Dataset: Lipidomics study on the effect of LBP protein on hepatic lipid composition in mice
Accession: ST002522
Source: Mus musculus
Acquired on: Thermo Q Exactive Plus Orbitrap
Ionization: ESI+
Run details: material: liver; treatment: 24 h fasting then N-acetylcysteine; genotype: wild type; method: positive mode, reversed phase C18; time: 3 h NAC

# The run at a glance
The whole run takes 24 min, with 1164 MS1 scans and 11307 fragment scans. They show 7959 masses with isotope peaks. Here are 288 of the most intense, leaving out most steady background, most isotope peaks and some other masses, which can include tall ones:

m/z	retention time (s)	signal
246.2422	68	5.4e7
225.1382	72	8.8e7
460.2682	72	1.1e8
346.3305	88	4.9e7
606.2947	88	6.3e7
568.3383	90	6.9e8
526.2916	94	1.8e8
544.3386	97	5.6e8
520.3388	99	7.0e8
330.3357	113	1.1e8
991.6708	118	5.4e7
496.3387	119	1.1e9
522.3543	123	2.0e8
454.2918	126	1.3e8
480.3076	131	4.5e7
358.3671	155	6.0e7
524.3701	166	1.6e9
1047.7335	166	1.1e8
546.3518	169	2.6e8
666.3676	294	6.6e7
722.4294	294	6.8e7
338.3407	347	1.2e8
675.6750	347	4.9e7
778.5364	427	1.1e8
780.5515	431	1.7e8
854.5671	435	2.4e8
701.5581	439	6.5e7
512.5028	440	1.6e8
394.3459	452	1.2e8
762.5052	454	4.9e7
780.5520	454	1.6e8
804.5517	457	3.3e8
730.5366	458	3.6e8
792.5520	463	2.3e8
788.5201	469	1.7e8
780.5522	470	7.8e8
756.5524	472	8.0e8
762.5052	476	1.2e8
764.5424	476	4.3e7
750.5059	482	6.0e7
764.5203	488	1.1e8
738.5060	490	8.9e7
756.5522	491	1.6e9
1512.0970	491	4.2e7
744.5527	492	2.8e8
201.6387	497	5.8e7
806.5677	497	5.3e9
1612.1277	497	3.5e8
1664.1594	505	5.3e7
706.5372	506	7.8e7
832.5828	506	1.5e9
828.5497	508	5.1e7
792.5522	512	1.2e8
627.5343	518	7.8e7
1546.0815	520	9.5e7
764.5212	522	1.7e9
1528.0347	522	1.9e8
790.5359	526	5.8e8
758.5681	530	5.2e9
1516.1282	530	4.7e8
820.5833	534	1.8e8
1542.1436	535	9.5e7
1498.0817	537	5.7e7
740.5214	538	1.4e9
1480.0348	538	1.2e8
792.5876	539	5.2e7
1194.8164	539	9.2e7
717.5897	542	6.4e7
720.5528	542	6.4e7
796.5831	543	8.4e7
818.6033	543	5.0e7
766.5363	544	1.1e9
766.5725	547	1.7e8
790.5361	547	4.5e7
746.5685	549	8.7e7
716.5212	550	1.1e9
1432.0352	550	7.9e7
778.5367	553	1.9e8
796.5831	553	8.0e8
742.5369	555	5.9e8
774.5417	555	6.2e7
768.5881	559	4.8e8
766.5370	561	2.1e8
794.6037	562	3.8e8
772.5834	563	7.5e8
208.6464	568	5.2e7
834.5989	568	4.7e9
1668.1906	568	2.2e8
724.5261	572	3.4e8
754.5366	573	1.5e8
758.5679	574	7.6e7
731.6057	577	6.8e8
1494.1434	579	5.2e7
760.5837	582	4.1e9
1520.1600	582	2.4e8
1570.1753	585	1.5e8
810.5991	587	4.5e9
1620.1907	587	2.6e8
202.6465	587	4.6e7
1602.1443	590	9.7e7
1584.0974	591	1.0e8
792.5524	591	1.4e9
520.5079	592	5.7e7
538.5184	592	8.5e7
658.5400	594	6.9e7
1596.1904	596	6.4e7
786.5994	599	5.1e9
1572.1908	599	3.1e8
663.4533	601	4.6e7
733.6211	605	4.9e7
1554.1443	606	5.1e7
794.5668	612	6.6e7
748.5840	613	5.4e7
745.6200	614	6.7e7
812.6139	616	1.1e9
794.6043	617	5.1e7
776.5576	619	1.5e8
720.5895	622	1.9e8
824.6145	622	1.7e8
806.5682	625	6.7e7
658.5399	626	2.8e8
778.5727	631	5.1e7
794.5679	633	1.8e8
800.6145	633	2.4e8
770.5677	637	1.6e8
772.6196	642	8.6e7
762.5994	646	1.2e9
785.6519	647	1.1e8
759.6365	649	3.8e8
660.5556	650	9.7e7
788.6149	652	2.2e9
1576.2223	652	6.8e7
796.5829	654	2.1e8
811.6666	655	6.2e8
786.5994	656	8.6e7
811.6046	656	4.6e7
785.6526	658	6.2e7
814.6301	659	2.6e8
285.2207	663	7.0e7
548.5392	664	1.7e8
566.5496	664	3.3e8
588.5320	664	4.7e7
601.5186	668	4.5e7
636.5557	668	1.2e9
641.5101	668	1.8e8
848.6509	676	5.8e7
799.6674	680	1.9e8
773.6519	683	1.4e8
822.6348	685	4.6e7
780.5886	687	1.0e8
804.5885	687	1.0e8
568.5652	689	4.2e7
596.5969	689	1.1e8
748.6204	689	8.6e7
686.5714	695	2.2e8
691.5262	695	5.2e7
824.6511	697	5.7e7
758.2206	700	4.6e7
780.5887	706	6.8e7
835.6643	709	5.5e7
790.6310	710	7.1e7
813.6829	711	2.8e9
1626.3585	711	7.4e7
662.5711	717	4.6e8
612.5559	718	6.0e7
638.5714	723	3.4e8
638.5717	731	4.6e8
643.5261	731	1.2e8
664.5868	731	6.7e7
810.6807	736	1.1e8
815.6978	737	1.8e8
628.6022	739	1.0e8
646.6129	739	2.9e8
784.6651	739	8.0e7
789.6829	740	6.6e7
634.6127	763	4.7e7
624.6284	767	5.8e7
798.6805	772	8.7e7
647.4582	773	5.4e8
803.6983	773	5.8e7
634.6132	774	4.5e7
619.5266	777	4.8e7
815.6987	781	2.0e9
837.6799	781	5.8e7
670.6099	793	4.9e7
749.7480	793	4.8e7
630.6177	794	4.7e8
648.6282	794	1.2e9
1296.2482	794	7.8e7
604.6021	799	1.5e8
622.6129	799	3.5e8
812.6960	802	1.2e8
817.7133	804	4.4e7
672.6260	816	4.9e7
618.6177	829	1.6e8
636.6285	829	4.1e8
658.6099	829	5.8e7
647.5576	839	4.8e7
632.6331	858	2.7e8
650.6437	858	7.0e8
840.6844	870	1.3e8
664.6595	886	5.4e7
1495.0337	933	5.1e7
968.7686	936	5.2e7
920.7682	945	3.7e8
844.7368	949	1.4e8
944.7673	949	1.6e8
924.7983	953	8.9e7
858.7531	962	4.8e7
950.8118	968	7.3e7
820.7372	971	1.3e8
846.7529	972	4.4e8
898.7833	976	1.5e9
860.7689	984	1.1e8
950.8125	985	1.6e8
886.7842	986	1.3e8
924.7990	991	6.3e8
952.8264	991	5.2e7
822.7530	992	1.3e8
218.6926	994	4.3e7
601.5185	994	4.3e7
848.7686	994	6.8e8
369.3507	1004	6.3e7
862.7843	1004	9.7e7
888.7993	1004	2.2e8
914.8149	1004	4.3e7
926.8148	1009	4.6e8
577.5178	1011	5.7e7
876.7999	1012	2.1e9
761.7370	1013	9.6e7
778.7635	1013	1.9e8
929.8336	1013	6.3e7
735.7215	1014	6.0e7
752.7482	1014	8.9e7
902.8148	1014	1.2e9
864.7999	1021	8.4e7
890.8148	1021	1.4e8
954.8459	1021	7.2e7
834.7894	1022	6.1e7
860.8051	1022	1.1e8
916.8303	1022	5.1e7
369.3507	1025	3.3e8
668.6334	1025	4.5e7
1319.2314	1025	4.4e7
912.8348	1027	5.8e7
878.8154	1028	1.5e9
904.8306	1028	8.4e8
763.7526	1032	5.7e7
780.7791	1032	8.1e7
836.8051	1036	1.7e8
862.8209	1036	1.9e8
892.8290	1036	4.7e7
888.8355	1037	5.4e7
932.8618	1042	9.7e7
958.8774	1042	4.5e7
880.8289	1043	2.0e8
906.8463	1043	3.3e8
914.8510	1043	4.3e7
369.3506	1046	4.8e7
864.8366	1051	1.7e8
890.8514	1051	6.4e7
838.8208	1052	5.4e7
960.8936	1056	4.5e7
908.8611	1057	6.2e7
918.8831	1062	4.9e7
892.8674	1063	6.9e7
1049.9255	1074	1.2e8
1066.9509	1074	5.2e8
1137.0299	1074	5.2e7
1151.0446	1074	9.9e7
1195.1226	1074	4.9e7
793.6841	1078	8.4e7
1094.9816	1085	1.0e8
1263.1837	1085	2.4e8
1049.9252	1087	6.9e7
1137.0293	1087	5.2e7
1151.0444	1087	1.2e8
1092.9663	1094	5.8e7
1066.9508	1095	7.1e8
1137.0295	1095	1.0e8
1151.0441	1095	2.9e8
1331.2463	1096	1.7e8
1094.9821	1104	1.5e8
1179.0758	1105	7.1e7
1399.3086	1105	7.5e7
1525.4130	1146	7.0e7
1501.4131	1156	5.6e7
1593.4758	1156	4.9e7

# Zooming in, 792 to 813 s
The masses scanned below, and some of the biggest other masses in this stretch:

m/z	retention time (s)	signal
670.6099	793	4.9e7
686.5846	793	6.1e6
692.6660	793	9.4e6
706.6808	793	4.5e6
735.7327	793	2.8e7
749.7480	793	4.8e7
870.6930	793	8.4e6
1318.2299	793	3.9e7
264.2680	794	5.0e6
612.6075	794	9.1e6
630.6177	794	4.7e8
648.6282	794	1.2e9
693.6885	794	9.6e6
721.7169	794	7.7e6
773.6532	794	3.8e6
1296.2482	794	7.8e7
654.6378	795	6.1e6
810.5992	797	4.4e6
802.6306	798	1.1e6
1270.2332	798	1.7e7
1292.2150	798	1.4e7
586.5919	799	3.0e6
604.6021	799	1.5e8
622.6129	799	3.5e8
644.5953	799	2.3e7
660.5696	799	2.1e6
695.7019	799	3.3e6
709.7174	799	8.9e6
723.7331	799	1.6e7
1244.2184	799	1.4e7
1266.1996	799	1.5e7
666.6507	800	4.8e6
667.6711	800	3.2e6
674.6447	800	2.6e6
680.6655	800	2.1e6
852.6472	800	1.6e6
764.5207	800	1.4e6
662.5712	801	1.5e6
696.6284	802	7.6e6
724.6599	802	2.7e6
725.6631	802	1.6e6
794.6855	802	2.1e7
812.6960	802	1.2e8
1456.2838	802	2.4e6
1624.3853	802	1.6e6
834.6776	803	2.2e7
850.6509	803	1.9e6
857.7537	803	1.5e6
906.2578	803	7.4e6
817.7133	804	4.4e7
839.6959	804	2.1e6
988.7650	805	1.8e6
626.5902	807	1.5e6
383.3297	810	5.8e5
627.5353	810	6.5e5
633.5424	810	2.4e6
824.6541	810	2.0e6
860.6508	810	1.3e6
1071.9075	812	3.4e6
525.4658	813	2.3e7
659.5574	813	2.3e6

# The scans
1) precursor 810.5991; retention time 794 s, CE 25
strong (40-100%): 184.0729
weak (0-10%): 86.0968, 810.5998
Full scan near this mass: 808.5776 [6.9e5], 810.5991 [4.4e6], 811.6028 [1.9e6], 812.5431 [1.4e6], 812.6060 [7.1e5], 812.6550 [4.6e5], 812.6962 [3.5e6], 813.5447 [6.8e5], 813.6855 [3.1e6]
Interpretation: Ion C46H85NO8P+, likely [M+H]+ of C46H84NO8P; structure open.
Peaks: 810.5998 precursor; 184.0729 C5H15NO4P+; 86.0968 C5H12N+

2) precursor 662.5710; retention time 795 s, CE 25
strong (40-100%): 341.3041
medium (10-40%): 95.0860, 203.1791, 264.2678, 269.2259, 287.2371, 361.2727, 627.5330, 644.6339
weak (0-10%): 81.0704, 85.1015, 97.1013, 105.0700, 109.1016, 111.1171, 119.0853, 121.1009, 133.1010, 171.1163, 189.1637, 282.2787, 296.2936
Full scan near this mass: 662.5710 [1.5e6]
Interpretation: DG 18:0_20:4, C41H72O5, [M+NH4]+; diacylglycerol by its class-specific fragments. Chain lengths come from the fragments; sn-positions and double-bond positions are open.
Peaks: 627.5330 C41H71O4+ (H2O + NH3 lost); 361.2727 C23H37O3+; 341.3041 C21H41O3+; 287.2371 C20H31O+; 282.2787 C18H36NO+; 269.2259 C20H29+; 264.2678 C18H34N+; 203.1791 C15H23+; 189.1637 C14H21+; 171.1163 C13H15+; 133.1010 C10H13+; 121.1009 C9H13+; 119.0853 C9H11+; 111.1171 C8H15+; 109.1016 C8H13+; 105.0700 C8H9+; 97.1013 C7H13+; 95.0860 C7H11+; 85.1015 C6H13+; 81.0704 C6H9+

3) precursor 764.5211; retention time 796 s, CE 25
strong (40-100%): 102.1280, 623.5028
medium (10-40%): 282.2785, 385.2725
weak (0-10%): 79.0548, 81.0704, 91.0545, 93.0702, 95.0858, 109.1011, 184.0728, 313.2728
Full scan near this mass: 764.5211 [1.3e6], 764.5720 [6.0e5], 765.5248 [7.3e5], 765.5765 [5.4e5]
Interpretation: Composition C43H75NO8P+; not identified further. Class: Glycerophospholipids.
Peaks: 385.2725 C18H42O6P+; 282.2785 C18H36NO+; 184.0728 C5H15NO4P+; 109.1011 C8H13+; 102.1280 C6H16N+; 95.0858 C7H11+; 93.0702 C7H9+; 91.0545 C7H7+; 81.0704 C6H9+; 79.0548 C6H7+

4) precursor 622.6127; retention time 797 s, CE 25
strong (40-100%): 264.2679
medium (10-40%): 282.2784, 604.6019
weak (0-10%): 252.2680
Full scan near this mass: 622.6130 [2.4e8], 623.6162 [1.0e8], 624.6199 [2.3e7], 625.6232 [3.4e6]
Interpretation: The fragments point to ceramide: Cer 18:1;O2/22:0, C40H79NO3, [M+H]+. Double-bond positions are not determined.
Peaks: 604.6019 C40H78NO2+ (H2O lost); 282.2784 C18H36NO+; 264.2679 C18H34N+; 252.2680 C17H34N+

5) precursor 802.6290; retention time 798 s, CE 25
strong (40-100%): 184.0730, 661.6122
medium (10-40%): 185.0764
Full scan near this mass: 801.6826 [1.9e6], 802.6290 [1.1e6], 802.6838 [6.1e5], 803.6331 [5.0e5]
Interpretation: Composition C45H89NO8P+; not identified further. Class: Glycerophospholipids.
Peaks: 661.6122 C43H81O4+; 184.0730 C5H15NO4P+

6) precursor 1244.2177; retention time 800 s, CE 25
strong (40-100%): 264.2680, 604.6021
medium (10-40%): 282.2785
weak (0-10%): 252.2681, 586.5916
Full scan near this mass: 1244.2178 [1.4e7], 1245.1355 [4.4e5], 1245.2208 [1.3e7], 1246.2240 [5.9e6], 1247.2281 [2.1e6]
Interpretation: Comes out with scan 4, and together they fit one molecule, C40H79NO3, as [M+H]+ there and [2M+H]+ here. That would make the ion C80H159N2O6+.
Peaks: 282.2785 C18H36NO+; 264.2680 C18H34N+; 252.2681 C17H34N+

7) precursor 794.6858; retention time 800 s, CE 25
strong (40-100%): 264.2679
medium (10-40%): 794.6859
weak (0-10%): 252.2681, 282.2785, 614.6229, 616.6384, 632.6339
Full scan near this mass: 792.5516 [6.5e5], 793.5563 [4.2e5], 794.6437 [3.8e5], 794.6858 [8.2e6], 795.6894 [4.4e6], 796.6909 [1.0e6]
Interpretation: Ion C48H92NO7+, likely [M+H-H2O]+ of C48H93NO8; structure open. Class: Sphingolipids.
Peaks: 794.6859 precursor; 632.6339 C42H82NO2+; 616.6384 C42H82NO+; 614.6229 C42H80NO+; 282.2785 C18H36NO+; 264.2679 C18H34N+; 252.2681 C17H34N+

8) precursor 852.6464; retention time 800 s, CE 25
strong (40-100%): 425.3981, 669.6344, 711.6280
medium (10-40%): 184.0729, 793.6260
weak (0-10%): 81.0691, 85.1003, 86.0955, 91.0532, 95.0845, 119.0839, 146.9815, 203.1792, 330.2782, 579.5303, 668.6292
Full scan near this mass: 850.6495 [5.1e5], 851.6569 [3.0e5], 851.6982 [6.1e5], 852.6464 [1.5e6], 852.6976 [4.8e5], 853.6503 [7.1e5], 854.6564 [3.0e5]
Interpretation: Composition C49H91NO8P+; not identified further. Class: Glycerophospholipids.
Peaks: 711.6280 C47H83O4+; 669.6344 C42H86O3P+; 425.3981 C27H53O3+; 330.2782 C22H36NO+; 203.1792 C15H23+; 184.0729 C5H15NO4P+; 81.0691 C6H9+

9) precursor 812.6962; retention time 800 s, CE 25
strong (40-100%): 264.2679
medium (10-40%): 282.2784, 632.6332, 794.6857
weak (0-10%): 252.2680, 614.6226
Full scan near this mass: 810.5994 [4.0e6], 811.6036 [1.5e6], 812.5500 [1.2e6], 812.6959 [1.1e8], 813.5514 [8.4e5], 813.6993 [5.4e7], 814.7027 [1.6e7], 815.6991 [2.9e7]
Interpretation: Elutes with scan 7, and together they fit one molecule, C48H93NO8, as [M+H-H2O]+ there and [M+H]+ here. hexosylceramide; HexCer 18:1;O2/24:0; C48H93NO8; [M+H]+.
Peaks: 794.6857 C48H92NO7+ (H2O lost); 632.6332 C42H82NO2+; 614.6226 C42H80NO+; 282.2784 C18H36NO+; 264.2679 C18H34N+; 252.2680 C17H34N+

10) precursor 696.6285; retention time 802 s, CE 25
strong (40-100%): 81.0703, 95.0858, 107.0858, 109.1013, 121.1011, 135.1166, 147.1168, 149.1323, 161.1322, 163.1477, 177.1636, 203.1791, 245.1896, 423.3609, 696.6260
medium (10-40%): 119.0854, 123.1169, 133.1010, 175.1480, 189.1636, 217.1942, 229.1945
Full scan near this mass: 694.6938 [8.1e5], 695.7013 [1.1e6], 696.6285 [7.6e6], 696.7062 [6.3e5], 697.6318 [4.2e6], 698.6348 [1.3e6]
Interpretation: Tentatively the lipid Cer 44:3;O2 (C44H83NO3, [M+Na]+). This ion alone may not settle the call.
Peaks: 696.6260 precursor; 423.3609 C28H48NaO+; 245.1896 C17H25O+; 229.1945 C17H25+; 203.1791 C15H23+; 189.1636 C14H21+; 177.1636 C13H21+; 175.1480 C13H19+; 163.1477 C12H19+; 161.1322 C12H17+; 149.1323 C11H17+; 147.1168 C11H15+; 135.1166 C10H15+; 133.1010 C10H13+; 123.1169 C9H15+; 121.1011 C9H13+; 119.0854 C9H11+; 109.1013 C8H13+; 107.0858 C8H11+; 95.0858 C7H11+; 81.0703 C6H9+

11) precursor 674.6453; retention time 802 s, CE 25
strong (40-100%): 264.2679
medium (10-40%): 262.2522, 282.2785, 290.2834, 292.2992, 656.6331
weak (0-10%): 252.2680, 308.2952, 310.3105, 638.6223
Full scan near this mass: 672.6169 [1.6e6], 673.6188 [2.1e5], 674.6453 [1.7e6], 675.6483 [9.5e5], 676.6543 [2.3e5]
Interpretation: Appears at about the same time as scan 10, and together they fit one molecule, C44H83NO3, as [M+Na]+ there and [M+H]+ here. Level 3: Cer 44:3;O2 | C44H83NO3 | [M+H]+.
Peaks: 656.6331 C44H82NO2+ (H2O lost); 638.6223 C44H80NO+ (2 H2O lost); 310.3105 C20H40NO+; 308.2952 C20H38NO+; 292.2992 C20H38N+; 290.2834 C20H36N+; 282.2785 C18H36NO+; 264.2679 C18H34N+; 262.2522 C18H32N+; 252.2680 C17H34N+

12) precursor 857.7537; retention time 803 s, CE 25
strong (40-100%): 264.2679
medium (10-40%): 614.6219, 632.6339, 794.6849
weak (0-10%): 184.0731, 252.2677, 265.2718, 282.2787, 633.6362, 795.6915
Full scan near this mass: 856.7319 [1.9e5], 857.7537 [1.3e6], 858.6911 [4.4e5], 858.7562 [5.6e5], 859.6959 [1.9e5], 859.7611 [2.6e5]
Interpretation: Lipid HexCer 44:1;O2 (C50H97NO8, [M+NH4]+); chains and positions are not fixed.
Peaks: 794.6849 C48H92NO7+; 632.6339 C42H82NO2+; 282.2787 C18H36NO+; 264.2679 C18H34N+

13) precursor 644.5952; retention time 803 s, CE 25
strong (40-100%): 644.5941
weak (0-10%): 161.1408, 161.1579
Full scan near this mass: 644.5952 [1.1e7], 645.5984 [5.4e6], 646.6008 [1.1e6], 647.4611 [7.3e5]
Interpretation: Elutes with scan 4, and together they fit one molecule, C40H79NO3, as [M+H]+ there and [M+Na]+ here. Tentatively the lipid Cer 40:1;O2 (C40H79NO3, [M+Na]+). This ion alone may not settle the call.

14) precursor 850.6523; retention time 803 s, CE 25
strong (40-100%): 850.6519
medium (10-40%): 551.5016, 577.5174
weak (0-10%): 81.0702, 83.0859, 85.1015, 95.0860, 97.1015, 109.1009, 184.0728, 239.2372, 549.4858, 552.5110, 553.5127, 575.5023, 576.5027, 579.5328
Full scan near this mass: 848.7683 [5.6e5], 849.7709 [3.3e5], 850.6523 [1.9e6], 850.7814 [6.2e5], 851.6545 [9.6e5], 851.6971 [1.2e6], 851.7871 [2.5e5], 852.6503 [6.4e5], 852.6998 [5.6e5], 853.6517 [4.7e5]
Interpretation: Appears at about the same time as scan 9, and the two masses fit one molecule, C48H93NO8, as [M+H]+ there and [M+K]+ here. Probably HexCer 42:1;O2, C48H93NO8, as [M+K]+. This ion alone may not settle the call.
Peaks: 850.6519 precursor; 577.5174 C37H69O4+; 575.5023 C37H67O4+; 553.5127 C37H70K+; 239.2372 C16H31O+; 109.1009 C8H13+; 97.1015 C7H13+; 95.0860 C7H11+; 85.1015 C6H13+; 83.0859 C6H11+; 81.0702 C6H9+

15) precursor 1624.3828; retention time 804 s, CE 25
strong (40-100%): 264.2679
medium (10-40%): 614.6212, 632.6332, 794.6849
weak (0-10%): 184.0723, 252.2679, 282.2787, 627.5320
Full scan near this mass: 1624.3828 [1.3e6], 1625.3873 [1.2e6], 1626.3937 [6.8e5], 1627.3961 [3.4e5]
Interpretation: Appears at about the same time as scan 9, and the two masses fit one molecule, C48H93NO8, as [M+H]+ there and [2M+H]+ here. So this ion is probably C96H187N2O16+.
Peaks: 282.2787 C18H36NO+; 264.2679 C18H34N+; 252.2679 C17H34N+

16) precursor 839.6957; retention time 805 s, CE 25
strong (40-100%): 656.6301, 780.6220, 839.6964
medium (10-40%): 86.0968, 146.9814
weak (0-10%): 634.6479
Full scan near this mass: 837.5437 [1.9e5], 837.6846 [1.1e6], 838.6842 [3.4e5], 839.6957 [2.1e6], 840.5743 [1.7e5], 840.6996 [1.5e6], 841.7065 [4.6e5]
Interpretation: Ion C47H97N2NaO6P+, likely [M+Na]+ of C47H97N2O6P; structure open. Class: Sphingolipids.
Peaks: 839.6964 precursor; 780.6220 C44H88NNaO6P+ (C3H9N lost); 634.6479 C42H84NO2+; 86.0968 C5H12N+

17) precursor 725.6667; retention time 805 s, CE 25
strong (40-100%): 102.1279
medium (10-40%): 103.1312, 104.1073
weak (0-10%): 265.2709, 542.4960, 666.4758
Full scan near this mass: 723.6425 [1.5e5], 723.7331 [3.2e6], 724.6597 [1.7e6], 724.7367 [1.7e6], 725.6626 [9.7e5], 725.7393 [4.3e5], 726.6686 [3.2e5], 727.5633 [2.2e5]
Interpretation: Fragments with one fitting formula: 104.1073 C5H14NO+, 102.1279 C6H16N+.

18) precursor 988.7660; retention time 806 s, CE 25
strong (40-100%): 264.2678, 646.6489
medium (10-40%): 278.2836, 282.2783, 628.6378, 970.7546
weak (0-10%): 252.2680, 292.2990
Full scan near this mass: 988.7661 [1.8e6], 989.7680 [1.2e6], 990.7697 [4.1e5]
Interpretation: Ion C55H106NO13+, likely [M+H]+ of C55H105NO13; structure open. Class: Sphingolipids.
Peaks: 970.7546 C55H104NO12+ (H2O lost); 646.6489 C43H84NO2+; 628.6378 C43H82NO+; 278.2836 C19H36N+; 264.2678 C18H34N+; 252.2680 C17H34N+

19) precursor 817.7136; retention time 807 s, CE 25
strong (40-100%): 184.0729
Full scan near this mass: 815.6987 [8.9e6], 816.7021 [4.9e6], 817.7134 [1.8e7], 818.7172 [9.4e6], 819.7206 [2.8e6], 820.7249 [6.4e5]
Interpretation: Appears at about the same time as scan 16, and together they fit one molecule, C47H97N2O6P, as [M+Na]+ there and [M+H]+ here. That would make the ion C47H98N2O6P+.
Peaks: 184.0729 C5H15NO4P+

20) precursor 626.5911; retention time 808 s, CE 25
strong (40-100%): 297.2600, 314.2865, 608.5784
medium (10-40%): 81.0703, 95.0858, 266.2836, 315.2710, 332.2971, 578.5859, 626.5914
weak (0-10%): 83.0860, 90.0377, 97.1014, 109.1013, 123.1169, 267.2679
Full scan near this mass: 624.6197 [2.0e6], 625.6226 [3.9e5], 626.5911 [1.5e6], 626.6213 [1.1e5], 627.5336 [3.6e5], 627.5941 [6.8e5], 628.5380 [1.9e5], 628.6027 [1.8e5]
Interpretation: Ion C39H80NO2S+, likely [M+H]+ of C39H79NO2S; structure open.

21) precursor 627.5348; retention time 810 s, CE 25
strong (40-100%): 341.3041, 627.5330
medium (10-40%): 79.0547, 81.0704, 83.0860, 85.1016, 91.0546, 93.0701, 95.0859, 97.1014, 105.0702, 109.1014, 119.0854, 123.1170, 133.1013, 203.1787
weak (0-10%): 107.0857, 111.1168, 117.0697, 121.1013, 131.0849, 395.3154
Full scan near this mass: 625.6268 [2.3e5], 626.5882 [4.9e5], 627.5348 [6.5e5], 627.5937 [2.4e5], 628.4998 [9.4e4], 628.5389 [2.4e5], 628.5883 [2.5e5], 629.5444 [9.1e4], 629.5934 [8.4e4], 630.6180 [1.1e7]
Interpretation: Ion C41H71O4+, likely [M+H-H2O]+ of C41H72O5; structure open. Class: Glycerolipids.
Peaks: 627.5330 precursor; 395.3154 C24H43O4+; 341.3041 C21H41O3+; 133.1013 C10H13+; 131.0849 C10H11+; 123.1170 C9H15+; 121.1013 C9H13+; 119.0854 C9H11+; 117.0697 C9H9+; 111.1168 C8H15+; 109.1014 C8H13+; 107.0857 C8H11+; 105.0702 C8H9+; 97.1014 C7H13+; 95.0859 C7H11+; 93.0701 C7H9+; 91.0546 C7H7+; 85.1016 C6H13+; 83.0860 C6H11+; 81.0704 C6H9+; 79.0547 C6H7+

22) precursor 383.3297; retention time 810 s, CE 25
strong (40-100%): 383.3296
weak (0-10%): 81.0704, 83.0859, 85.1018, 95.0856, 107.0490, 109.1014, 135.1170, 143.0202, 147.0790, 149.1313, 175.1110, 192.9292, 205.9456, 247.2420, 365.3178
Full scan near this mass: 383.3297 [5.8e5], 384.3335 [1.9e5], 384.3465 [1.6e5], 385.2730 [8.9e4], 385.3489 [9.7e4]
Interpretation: Ion C27H43O+, likely [M+H]+ of C27H42O; structure open. Class: Steroids and steroid derivatives.
Peaks: 383.3296 precursor; 247.2420 C18H31+; 135.1170 C10H15+; 109.1014 C8H13+; 107.0490 C7H7O+; 95.0856 C7H11+; 85.1018 C6H13+; 83.0859 C6H11+; 81.0704 C6H9+
Chance of each structure: 3,5-cholestadien-7-one, CC(C)CCCC(C)C1CCC2C3C(=O)C=C4C=CCCC4(C)C3CCC12C as [M+H]+: 0.51; CC(C)CCCC(C)C1CCC2C3=CC=C4CC(=O)CCC4(C)C3CCC21C as [M+H]+: 0.13; 7-Oxocholesterol, CC(C)CCCC(C)C1CCC2C3C(=O)C=C4CC(O)CCC4(C)C3CCC12C as [M+H-H2O]+: 0.04; CC(C)CCCC(C)C1CCC2C3C(C=O)=C4C=CCCC4(C)C3CCC12C as [M+H]+: 0.04; something else: 0.28

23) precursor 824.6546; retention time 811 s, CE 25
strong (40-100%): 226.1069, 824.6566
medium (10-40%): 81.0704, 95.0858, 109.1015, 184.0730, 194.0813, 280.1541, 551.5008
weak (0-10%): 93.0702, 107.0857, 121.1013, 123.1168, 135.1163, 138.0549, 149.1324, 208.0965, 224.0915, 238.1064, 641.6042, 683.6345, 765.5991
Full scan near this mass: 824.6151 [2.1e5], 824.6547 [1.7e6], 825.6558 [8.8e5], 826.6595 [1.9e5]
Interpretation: Fragments with one fitting formula: 149.1324 C11H17+, 123.1168 C9H15+, 121.1013 C9H13+, 109.1015 C8H13+, 107.0857 C8H11+, 95.0858 C7H11+, 81.0704 C6H9+.

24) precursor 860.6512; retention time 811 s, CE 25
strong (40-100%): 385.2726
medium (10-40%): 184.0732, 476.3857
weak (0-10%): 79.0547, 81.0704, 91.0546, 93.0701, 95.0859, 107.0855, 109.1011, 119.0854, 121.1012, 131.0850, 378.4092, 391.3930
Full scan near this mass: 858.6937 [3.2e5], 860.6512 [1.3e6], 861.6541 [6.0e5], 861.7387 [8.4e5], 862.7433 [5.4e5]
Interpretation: Composition C51H91NO7P+; not identified further. Class: Glycerophospholipids.
Peaks: 476.3857 C26H55NO4P+; 391.3930 C27H51O+; 378.4092 C26H52N+; 184.0732 C5H15NO4P+; 131.0850 C10H11+; 121.1012 C9H13+; 119.0854 C9H11+; 109.1011 C8H13+; 107.0855 C8H11+; 95.0859 C7H11+; 93.0701 C7H9+; 91.0546 C7H7+; 81.0704 C6H9+; 79.0547 C6H7+

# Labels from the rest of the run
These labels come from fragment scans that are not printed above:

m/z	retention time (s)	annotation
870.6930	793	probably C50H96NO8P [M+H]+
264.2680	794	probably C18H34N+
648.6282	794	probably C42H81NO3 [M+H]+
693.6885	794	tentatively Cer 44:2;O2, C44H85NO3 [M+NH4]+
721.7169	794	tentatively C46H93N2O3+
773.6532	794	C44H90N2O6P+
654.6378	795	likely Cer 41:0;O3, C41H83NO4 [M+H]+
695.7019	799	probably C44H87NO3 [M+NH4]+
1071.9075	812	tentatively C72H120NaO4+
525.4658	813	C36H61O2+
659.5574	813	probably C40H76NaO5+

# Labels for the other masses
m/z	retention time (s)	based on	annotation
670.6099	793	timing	probably [M+Na]+ of the molecule that gives 648.6282 (C42H81NO3)
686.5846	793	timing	probably [M+K]+ of the molecule that gives 648.6282 (C42H81NO3)
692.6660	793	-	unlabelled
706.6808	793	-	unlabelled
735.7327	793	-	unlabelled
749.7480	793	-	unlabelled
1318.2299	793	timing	probably [2M+Na]+ of the molecule that gives 648.6282 (C42H81NO3)
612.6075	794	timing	probably [M+H-2H2O]+ of the molecule that gives 648.6282 (C42H81NO3)
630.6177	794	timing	probably [M+H-H2O]+ of the molecule that gives 648.6282 (C42H81NO3)
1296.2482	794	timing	probably [2M+H]+ of the molecule that gives 648.6282 (C42H81NO3)
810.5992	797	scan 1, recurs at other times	probably C46H84NO8P [M+H]+ (perhaps background, or a peak's tail)
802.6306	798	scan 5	C45H89NO8P+
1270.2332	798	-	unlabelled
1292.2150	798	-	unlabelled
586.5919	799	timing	probably [M+H-2H2O]+ of the molecule that gives 622.6129 (Cer 18:1;O2/22:0)
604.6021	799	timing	probably [M+H-H2O]+ of the molecule that gives 622.6129 (Cer 18:1;O2/22:0)
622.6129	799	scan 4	Cer 18:1;O2/22:0, C40H79NO3 [M+H]+
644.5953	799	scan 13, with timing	probably [M+Na]+ of the molecule that gives 622.6129 (Cer 18:1;O2/22:0)
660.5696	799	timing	probably [M+K]+ of the molecule that gives 622.6129 (Cer 18:1;O2/22:0)
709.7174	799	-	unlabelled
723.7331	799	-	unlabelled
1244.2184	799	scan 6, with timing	probably [2M+H]+ of the molecule that gives 622.6129 (Cer 18:1;O2/22:0)
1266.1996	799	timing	probably [2M+Na]+ of the molecule that gives 622.6129 (Cer 18:1;O2/22:0)
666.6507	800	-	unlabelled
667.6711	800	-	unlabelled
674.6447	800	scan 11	Cer 44:3;O2, C44H83NO3 [M+H]+
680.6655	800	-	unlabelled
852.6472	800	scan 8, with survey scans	probably an isotope peak of 850.6509, and not the ion that its scan alone suggests
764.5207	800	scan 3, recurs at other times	C43H75NO8P+ (perhaps background, or a peak's tail)
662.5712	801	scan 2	DG 18:0_20:4, C41H72O5 [M+NH4]+
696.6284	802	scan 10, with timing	probably [M+Na]+ of the molecule that gives 674.6447 (Cer 44:3;O2)
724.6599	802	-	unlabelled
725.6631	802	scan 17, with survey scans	probably an isotope peak of 724.6599
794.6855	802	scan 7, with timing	probably [M+H-H2O]+ of the molecule that gives 812.6960 (HexCer 18:1;O2/24:0)
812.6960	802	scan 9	HexCer 18:1;O2/24:0, C48H93NO8 [M+H]+
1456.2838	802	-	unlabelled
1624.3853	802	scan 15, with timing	probably [2M+H]+ of the molecule that gives 812.6960 (HexCer 18:1;O2/24:0)
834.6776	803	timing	probably [M+Na]+ of the molecule that gives 812.6960 (HexCer 18:1;O2/24:0)
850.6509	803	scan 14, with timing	probably [M+K]+ of the molecule that gives 812.6960 (HexCer 18:1;O2/24:0)
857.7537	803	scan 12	HexCer 44:1;O2, C50H97NO8 [M+NH4]+
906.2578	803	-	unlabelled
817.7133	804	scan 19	probably C47H97N2O6P [M+H]+
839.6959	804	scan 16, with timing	probably [M+Na]+ of the molecule that gives 817.7133 (C47H97N2O6P)
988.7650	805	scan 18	probably C55H105NO13 [M+H]+
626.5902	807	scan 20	probably C39H79NO2S [M+H]+
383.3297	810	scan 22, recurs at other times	probably C27H42O [M+H]+ (perhaps background, or a peak's tail)
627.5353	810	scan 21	probably C41H72O5 [M+H-H2O]+
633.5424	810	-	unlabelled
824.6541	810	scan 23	unlabelled
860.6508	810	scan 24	C51H91NO7P+

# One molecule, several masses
- At 794 s, 7 masses probably come from one molecule, C42H81NO3: 648.6282 [M+H]+, 670.6099 [M+Na]+, 686.5846 [M+K]+, 630.6177 [M+H-H2O]+, 612.6075 [M+H-2H2O]+, 1296.2482 [2M+H]+ and 1318.2299 [2M+Na]+.
- At 799 s, 7 masses probably come from one molecule, Cer 18:1;O2/22:0 (C40H79NO3): 622.6129 [M+H]+, 644.5953 [M+Na]+, 660.5696 [M+K]+, 604.6021 [M+H-H2O]+, 586.5919 [M+H-2H2O]+, 1244.2184 [2M+H]+ and 1266.1996 [2M+Na]+.
- At 800 s, 2 masses probably come from one molecule, Cer 44:3;O2 (C44H83NO3): 674.6447 [M+H]+ and 696.6284 [M+Na]+.
- At 802 s, 5 masses probably come from one molecule, HexCer 18:1;O2/24:0 (C48H93NO8): 812.6960 [M+H]+, 834.6776 [M+Na]+, 850.6509 [M+K]+, 794.6855 [M+H-H2O]+ and 1624.3853 [2M+H]+.
- At 804 s, 2 masses probably come from one molecule, C47H97N2O6P: 817.7133 [M+H]+ and 839.6959 [M+Na]+.